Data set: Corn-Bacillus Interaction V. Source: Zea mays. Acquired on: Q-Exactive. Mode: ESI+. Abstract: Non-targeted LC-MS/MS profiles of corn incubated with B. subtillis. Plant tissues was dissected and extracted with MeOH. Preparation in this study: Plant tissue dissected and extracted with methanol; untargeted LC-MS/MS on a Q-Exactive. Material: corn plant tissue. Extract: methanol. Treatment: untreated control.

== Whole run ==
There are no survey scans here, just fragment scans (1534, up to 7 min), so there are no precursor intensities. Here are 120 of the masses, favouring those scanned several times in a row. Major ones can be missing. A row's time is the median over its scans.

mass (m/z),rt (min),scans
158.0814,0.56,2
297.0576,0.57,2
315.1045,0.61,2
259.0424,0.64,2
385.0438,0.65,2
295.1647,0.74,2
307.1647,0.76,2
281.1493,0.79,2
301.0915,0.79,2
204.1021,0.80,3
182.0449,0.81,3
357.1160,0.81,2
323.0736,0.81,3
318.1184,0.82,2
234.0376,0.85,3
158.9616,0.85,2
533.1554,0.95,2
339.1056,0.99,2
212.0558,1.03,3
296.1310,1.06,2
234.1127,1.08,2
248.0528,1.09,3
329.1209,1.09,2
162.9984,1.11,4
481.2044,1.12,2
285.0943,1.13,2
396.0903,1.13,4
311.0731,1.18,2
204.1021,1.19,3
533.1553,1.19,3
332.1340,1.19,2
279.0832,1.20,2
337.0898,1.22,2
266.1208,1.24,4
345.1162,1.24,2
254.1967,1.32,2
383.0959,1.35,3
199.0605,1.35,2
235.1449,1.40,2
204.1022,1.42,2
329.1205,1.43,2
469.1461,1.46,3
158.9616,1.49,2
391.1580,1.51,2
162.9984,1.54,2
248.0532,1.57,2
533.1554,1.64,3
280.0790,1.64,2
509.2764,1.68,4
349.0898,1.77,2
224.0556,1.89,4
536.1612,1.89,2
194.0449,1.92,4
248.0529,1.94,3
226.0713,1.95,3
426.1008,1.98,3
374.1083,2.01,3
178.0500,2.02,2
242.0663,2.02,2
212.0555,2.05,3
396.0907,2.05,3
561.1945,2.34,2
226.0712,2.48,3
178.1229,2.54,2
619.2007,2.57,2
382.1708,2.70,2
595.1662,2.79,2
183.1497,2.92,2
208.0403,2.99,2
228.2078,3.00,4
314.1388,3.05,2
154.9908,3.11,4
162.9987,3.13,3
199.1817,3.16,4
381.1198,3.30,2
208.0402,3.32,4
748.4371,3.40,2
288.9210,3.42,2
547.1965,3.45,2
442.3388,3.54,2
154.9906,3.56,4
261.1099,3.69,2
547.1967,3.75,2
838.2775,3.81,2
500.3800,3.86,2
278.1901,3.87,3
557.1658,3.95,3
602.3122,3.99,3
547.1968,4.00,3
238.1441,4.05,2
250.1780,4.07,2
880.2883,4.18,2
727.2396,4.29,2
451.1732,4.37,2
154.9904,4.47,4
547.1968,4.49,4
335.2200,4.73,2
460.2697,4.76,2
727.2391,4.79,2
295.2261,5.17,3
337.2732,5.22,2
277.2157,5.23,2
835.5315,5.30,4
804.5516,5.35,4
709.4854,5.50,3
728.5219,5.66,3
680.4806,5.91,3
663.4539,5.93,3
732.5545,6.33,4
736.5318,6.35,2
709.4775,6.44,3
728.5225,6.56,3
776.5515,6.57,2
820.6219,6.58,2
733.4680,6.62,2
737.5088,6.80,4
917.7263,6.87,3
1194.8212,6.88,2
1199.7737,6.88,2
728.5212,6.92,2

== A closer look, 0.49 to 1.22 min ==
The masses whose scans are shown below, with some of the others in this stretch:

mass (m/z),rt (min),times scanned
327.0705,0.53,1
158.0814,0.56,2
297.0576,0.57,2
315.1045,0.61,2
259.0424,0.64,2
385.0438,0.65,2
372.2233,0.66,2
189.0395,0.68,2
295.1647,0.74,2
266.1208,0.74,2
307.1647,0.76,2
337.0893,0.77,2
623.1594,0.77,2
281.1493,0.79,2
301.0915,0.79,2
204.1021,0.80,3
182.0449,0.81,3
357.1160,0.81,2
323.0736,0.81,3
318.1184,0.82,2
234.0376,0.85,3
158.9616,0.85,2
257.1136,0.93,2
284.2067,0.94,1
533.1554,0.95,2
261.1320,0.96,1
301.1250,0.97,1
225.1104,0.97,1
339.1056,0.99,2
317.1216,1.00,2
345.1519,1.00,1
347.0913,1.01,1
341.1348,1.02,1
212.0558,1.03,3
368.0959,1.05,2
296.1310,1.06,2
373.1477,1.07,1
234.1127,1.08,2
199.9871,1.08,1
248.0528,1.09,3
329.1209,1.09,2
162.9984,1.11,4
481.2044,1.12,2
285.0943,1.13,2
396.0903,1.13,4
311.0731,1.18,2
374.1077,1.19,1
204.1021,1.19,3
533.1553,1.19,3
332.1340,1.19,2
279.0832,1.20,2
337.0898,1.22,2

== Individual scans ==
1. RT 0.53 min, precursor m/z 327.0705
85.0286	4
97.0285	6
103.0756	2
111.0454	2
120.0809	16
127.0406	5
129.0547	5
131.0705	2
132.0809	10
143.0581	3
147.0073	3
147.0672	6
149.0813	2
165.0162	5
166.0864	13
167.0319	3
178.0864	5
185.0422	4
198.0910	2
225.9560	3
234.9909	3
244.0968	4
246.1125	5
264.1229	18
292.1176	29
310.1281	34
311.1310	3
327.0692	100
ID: Low-mass fragments fit 131.0705 C6H11O3+, 129.0547 C6H9O3+, 120.0809 C8H10N+, 103.0756 C5H11O2+, 97.0285 C5H5O2+, 85.0286 C4H5O2+. Possible markers: 120.0809 (phenylalanine immonium).

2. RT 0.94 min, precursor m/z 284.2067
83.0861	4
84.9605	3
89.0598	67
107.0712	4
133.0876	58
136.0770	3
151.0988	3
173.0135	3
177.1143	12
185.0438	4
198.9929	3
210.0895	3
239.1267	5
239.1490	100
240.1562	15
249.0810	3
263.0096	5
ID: Ion C12H30NO6+, likely [M+NH4]+ of C12H26O6; structure open. This scan alone may not settle the call. Confidence 0.86.
Chance of each structure for C12H26O6 [M+NH4]+: 3,6,9,12,15-Pentaoxaheptadecan-1-ol, CCOCCOCCOCCOCCOCCO (39%) | none of these (61%)
Fragment ions: 239.1490 = C10H23O6+ (loss of C2H7N) | 89.0598 = C4H9O2+ | 83.0861 = C6H11+

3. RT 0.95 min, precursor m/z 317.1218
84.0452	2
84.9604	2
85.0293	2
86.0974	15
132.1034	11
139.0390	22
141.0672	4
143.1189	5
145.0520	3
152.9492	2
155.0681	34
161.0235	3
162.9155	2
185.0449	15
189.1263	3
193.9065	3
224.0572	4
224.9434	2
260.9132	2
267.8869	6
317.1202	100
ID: Neutral losses: C6H10O5 to 155.0681. Low-mass fragments fit 86.0974 C5H12N+, 85.0293 C4H5O2+, 84.0452 C4H6NO+. Possible markers: 86.0974 (leucine or isoleucine immonium).

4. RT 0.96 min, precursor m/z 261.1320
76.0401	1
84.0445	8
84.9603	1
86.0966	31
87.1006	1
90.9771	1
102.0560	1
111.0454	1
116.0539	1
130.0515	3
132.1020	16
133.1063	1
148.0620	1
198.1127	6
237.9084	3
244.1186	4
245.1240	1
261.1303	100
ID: Reads as inorganic or metal-containing ion. This scan alone may not settle the call. Confidence 0.77.

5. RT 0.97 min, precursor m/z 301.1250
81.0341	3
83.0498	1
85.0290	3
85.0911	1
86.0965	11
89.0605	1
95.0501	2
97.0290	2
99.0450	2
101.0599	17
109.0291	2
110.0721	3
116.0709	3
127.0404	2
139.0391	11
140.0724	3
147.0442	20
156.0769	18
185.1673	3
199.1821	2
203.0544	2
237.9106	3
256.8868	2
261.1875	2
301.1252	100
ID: Low-mass fragments fit 109.0291 C6H5O2+, 101.0599 C5H9O2+, 99.0450 C5H7O2+, 97.0290 C5H5O2+, 95.0501 C6H7O+, 89.0605 C4H9O2+, 86.0965 C5H12N+, 85.0290 C4H5O2+, 83.0498 C5H7O+, 81.0341 C5H5O+. Possible markers: 86.0965 (leucine or isoleucine immonium).

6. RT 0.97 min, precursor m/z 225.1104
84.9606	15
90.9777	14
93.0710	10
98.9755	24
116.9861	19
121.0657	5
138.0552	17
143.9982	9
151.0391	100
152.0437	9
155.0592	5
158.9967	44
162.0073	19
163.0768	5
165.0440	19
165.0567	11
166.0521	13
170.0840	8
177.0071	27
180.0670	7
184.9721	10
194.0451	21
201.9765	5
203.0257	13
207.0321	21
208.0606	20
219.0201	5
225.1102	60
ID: Ion formula probably C10H18NaO4+. This scan alone may not settle the call. Some main peaks are unassigned, so the spectrum may be mixed.

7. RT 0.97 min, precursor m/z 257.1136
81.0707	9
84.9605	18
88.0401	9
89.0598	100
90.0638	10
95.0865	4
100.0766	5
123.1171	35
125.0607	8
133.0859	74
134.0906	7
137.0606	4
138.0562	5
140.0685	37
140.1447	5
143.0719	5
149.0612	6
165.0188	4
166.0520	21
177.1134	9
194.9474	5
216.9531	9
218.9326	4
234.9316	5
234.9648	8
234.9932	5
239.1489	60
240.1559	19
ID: Ion formula probably C11H17N2O5+. This scan alone may not settle the call. Confidence 0.75.
Fragment ions: 166.0520 = C11H6N2+• | 137.0606 = C8H9O2+ | 133.0859 = C6H13O3+ | 125.0607 = C7H9O2+ | 123.1171 = C9H15+ | 100.0766 = C5H10NO+ | 95.0865 = C7H11+ | 89.0598 = C4H9O2+ | 88.0401 = C3H6NO2+ | 81.0707 = C6H9+

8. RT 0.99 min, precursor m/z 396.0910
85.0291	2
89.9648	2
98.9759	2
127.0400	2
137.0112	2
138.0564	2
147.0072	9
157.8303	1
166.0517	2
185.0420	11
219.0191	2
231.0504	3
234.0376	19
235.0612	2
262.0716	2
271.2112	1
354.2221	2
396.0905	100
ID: Likely DIMBOA + O-Hex, COc1ccc2c(c1)OC(OC1OC(CO)C(O)C(O)C1O)C(=O)N2O or a close isomer (C15H19NO10, [M+Na]+). Confidence 0.70.
Chance of each structure for C15H19NO10 [M+Na]+: DIMBOA + O-Hex, COc1ccc2c(c1)OC(OC1OC(CO)C(O)C(O)C1O)C(=O)N2O (32%) | O=C1C(OC2OC(CO)C(O)C(O)C2O)Oc2cc(CO)ccc2N1O (5%) | COC(=O)CC(C=CC(=O)O)=C(C#N)OC1OC(CO)C(O)C(O)C1O (3%) | none of these (60%)
Fragment ions: 396.0905 = precursor | 262.0716 = C13H12NO5+ | 235.0612 = C12H11O5+ | 234.0376 = C9H9NNaO5+ | 231.0504 = C9H11O7+ | 185.0420 = C6H10NaO5+ | 85.0291 = C4H5O2+

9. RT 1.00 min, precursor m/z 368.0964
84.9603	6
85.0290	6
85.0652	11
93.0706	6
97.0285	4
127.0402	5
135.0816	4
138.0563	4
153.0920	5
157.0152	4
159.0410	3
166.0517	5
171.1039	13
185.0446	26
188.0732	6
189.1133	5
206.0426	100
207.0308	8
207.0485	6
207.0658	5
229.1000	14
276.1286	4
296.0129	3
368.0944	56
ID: Neutral losses: C6H10O5 to 206.0426. Low-mass fragments fit 93.0706 C7H9+, 85.0652 C5H9O+, 85.0290 C4H5O2+.

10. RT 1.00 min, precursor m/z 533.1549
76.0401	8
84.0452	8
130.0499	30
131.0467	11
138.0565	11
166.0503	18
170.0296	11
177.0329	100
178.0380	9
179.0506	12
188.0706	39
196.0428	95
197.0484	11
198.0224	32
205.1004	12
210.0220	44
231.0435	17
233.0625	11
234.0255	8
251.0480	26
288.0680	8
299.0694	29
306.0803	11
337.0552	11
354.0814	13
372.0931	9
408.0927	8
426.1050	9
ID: Ion C20H29N4O11S+, likely [M+H]+ of C20H28N4O11S; structure open. Confidence 0.80.
Fragment ions: 408.0927 = C18H18NO10+ | 372.0931 = C15H18NO10+ | 306.0803 = C15H16NO4S+ | 299.0694 = C12H15N2O5S+ | 234.0255 = C7H8NO8+ | 210.0220 = C9H8NO3S+ | 198.0224 = C8H8NO3S+ | 196.0428 = C9H10NO2S+ | 188.0706 = C11H10NO2+ | 179.0506 = C8H9N3S+• | 170.0296 = C3H8NO7+ | 166.0503 = C8H8NO3+ | 130.0499 = C5H8NO3+ | 84.0452 = C4H6NO+ | 76.0401 = C2H6NO2+

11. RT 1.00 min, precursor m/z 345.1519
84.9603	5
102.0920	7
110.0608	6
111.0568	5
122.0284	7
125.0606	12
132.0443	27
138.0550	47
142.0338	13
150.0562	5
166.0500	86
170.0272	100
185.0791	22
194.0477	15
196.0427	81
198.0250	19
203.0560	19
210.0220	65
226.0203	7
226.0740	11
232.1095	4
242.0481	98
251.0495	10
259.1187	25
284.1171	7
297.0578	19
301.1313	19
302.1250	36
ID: Low-mass fragments fit 125.0606 C7H9O2+, 110.0608 C6H8NO+, 102.0920 C5H12NO+.

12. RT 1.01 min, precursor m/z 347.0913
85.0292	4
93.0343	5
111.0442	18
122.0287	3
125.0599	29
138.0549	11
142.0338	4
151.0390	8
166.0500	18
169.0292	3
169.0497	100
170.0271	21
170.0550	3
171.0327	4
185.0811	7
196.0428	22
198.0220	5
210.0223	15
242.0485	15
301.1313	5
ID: Ion C13H19N2O7S+, likely [M+H]+ of C13H18N2O7S; structure open. This scan alone may not settle the call. Confidence 0.79.
Fragment ions: 242.0485 = C10H12NO4S+ | 210.0223 = C9H8NO3S+ | 198.0220 = C8H8NO3S+ | 196.0428 = C9H10NO2S+ | 185.0811 = C9H13O4+ | 170.0271 = C7H8NO2S+ | 169.0497 = C8H9O4+ | 166.0500 = C8H8NO3+ | 151.0390 = C8H7O3+ | 142.0338 = C2H8NO6+ | 138.0549 = C7H8NO2+ | 125.0599 = C7H9O2+ | 111.0442 = C6H7O2+ | 93.0343 = C6H5O+

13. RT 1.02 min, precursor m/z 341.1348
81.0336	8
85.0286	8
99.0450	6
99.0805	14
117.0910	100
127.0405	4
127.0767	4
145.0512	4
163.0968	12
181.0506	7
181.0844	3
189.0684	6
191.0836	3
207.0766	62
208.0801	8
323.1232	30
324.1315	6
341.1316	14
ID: Ion formula probably C15H21N2O7+. Confidence 0.61.
Fragment ions: 341.1316 = precursor | 323.1232 = C15H19N2O6+ (loss of H2O) | 207.0766 = C10H11N2O3+ | 181.0506 = C9H9O4+ | 163.0968 = C7H15O4+ | 117.0910 = C6H13O2+ | 99.0805 = C6H11O+ | 99.0450 = C5H7O2+ | 85.0286 = C4H5O2+ | 81.0336 = C5H5O+

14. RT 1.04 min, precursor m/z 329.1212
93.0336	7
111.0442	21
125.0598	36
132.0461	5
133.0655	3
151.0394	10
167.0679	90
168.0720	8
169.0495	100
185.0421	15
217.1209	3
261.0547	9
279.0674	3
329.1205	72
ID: Ion C13H22NaO8+, likely [M+Na]+ of C13H22O8; structure open. Confidence 0.82.
Fragment ions: 329.1205 = precursor | 185.0421 = C6H10NaO5+ | 169.0495 = C8H9O4+ | 167.0679 = C7H12NaO3+ | 151.0394 = C8H7O3+ | 125.0598 = C7H9O2+ | 111.0442 = C6H7O2+ | 93.0336 = C6H5O+

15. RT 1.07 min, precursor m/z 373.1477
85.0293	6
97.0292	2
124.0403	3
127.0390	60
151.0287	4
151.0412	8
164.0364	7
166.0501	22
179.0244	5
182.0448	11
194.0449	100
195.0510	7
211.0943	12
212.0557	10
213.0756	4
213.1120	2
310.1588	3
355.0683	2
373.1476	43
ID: Neutral losses: C6H10O5 to 211.0943. Low-mass fragments fit 85.0293 C4H5O2+.

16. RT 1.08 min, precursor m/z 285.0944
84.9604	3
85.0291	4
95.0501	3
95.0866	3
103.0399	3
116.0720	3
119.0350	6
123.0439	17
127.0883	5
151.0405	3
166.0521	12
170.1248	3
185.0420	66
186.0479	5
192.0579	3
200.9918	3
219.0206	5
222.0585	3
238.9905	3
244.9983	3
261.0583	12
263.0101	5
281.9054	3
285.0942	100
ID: Ion C11H18NaO7+, likely [M+Na]+ of C11H18O7; structure open. This scan alone may not settle the call. Confidence 0.81.
Fragment ions: 285.0942 = precursor | 185.0420 = C6H10NaO5+ | 123.0439 = C7H7O2+ | 95.0501 = C6H7O+ | 85.0291 = C4H5O2+

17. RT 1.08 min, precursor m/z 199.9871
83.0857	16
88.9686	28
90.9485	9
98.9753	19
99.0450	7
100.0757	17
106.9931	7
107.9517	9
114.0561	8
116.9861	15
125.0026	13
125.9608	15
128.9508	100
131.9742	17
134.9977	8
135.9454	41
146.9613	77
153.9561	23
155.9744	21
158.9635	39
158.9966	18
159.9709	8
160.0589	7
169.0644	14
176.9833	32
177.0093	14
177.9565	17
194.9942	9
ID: Reads as inorganic or metal-containing ion. Confidence 0.80.

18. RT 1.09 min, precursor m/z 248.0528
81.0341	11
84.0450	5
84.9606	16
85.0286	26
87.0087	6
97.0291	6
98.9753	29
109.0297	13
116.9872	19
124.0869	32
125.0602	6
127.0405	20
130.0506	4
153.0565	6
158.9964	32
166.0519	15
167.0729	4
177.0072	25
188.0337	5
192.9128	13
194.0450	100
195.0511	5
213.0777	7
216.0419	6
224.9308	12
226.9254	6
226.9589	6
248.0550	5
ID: Ion formula probably C10H11NNaO5+. This ion alone may not settle the call.

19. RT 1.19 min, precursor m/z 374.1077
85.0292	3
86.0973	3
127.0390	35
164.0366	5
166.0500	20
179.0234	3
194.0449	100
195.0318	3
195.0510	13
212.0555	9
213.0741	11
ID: Appears at about the same time as scan 8, and the two masses fit one molecule, C15H19NO10, as [M+Na]+ there and [M+H]+ here. Likely DIMBOA + O-Hex, COc1ccc2c(c1)OC(OC1OC(CO)C(O)C(O)C1O)C(=O)N2O or a close isomer (C15H19NO10, [M+H]+). Confidence 0.71.
Fragment ions: 212.0555 = C9H10NO5+ | 194.0449 = C9H8NO4+ | 166.0500 = C8H8NO3+ | 127.0390 = C6H7O3+

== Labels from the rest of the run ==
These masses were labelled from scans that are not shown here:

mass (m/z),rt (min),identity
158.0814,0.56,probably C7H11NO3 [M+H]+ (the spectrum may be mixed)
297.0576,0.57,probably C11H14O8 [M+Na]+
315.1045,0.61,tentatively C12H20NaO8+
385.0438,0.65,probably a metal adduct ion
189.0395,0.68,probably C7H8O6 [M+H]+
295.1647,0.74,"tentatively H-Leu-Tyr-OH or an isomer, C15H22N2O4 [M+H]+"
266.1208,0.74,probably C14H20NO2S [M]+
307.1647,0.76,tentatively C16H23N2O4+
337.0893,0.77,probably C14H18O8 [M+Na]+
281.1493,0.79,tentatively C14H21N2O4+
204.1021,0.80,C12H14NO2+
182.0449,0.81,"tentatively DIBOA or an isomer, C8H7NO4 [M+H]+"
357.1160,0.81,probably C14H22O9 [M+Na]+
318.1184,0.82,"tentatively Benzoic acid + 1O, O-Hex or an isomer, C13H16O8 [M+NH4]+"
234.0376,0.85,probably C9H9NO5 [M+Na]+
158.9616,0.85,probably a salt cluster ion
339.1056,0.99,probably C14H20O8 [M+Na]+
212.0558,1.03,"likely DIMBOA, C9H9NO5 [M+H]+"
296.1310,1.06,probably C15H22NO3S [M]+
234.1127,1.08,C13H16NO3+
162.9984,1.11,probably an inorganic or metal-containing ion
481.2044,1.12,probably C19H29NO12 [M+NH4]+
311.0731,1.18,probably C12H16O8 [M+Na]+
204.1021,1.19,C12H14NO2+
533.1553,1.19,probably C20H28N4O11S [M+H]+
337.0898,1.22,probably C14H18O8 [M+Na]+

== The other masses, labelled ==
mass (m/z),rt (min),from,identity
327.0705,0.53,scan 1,unknown
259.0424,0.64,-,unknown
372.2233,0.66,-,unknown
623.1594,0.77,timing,"probably [2M+Na]+ of the molecule that gives 318.1184 (tentatively Benzoic acid + 1O, O-Hex or an isomer)"
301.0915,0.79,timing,"probably [M+H]+ of the molecule that gives 318.1184 (tentatively Benzoic acid + 1O, O-Hex or an isomer)"
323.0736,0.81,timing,"probably [M+Na]+ of the molecule that gives 318.1184 (tentatively Benzoic acid + 1O, O-Hex or an isomer)"
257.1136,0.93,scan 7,tentatively C11H17N2O5+
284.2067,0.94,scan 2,probably C12H26O6 [M+NH4]+
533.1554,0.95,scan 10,probably C20H28N4O11S [M+H]+
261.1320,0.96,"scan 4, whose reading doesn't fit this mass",unknown
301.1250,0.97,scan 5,unknown
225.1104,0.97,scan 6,tentatively C10H18NaO4+ (the spectrum may be mixed)
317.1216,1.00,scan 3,unknown
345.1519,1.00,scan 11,unknown
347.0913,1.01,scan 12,probably C13H18N2O7S [M+H]+
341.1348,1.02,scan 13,tentatively C15H21N2O7+
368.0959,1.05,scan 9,unknown
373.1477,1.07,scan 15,unknown
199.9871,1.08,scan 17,probably an inorganic or metal-containing ion
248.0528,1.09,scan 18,tentatively C10H11NNaO5+
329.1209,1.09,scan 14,probably C13H22O8 [M+Na]+
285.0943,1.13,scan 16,probably C11H18O7 [M+Na]+
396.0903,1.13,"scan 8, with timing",probably [M+Na]+ of the molecule that gives 374.1077 (likely DIMBOA + O-Hex or an isomer)
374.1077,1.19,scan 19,"likely DIMBOA + O-Hex or an isomer, C15H19NO10 [M+H]+"
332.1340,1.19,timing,probably [M+NH4]+ of the molecule that gives 337.0898 (C14H18O8)
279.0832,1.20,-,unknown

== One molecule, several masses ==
- At 0.82 min, 4 masses probably come from one molecule, tentatively Benzoic acid + 1O, O-Hex or an isomer (C13H16O8): 318.1184 [M+NH4]+, 301.0915 [M+H]+, 323.0736 [M+Na]+ and 623.1594 [2M+Na]+.
- At 1.19 min, 2 masses probably come from one molecule, likely DIMBOA + O-Hex or an isomer (C15H19NO10): 374.1077 [M+H]+ and 396.0903 [M+Na]+.
- At 1.22 min, 2 masses probably come from one molecule, C14H18O8: 337.0898 [M+Na]+ and 332.1340 [M+NH4]+.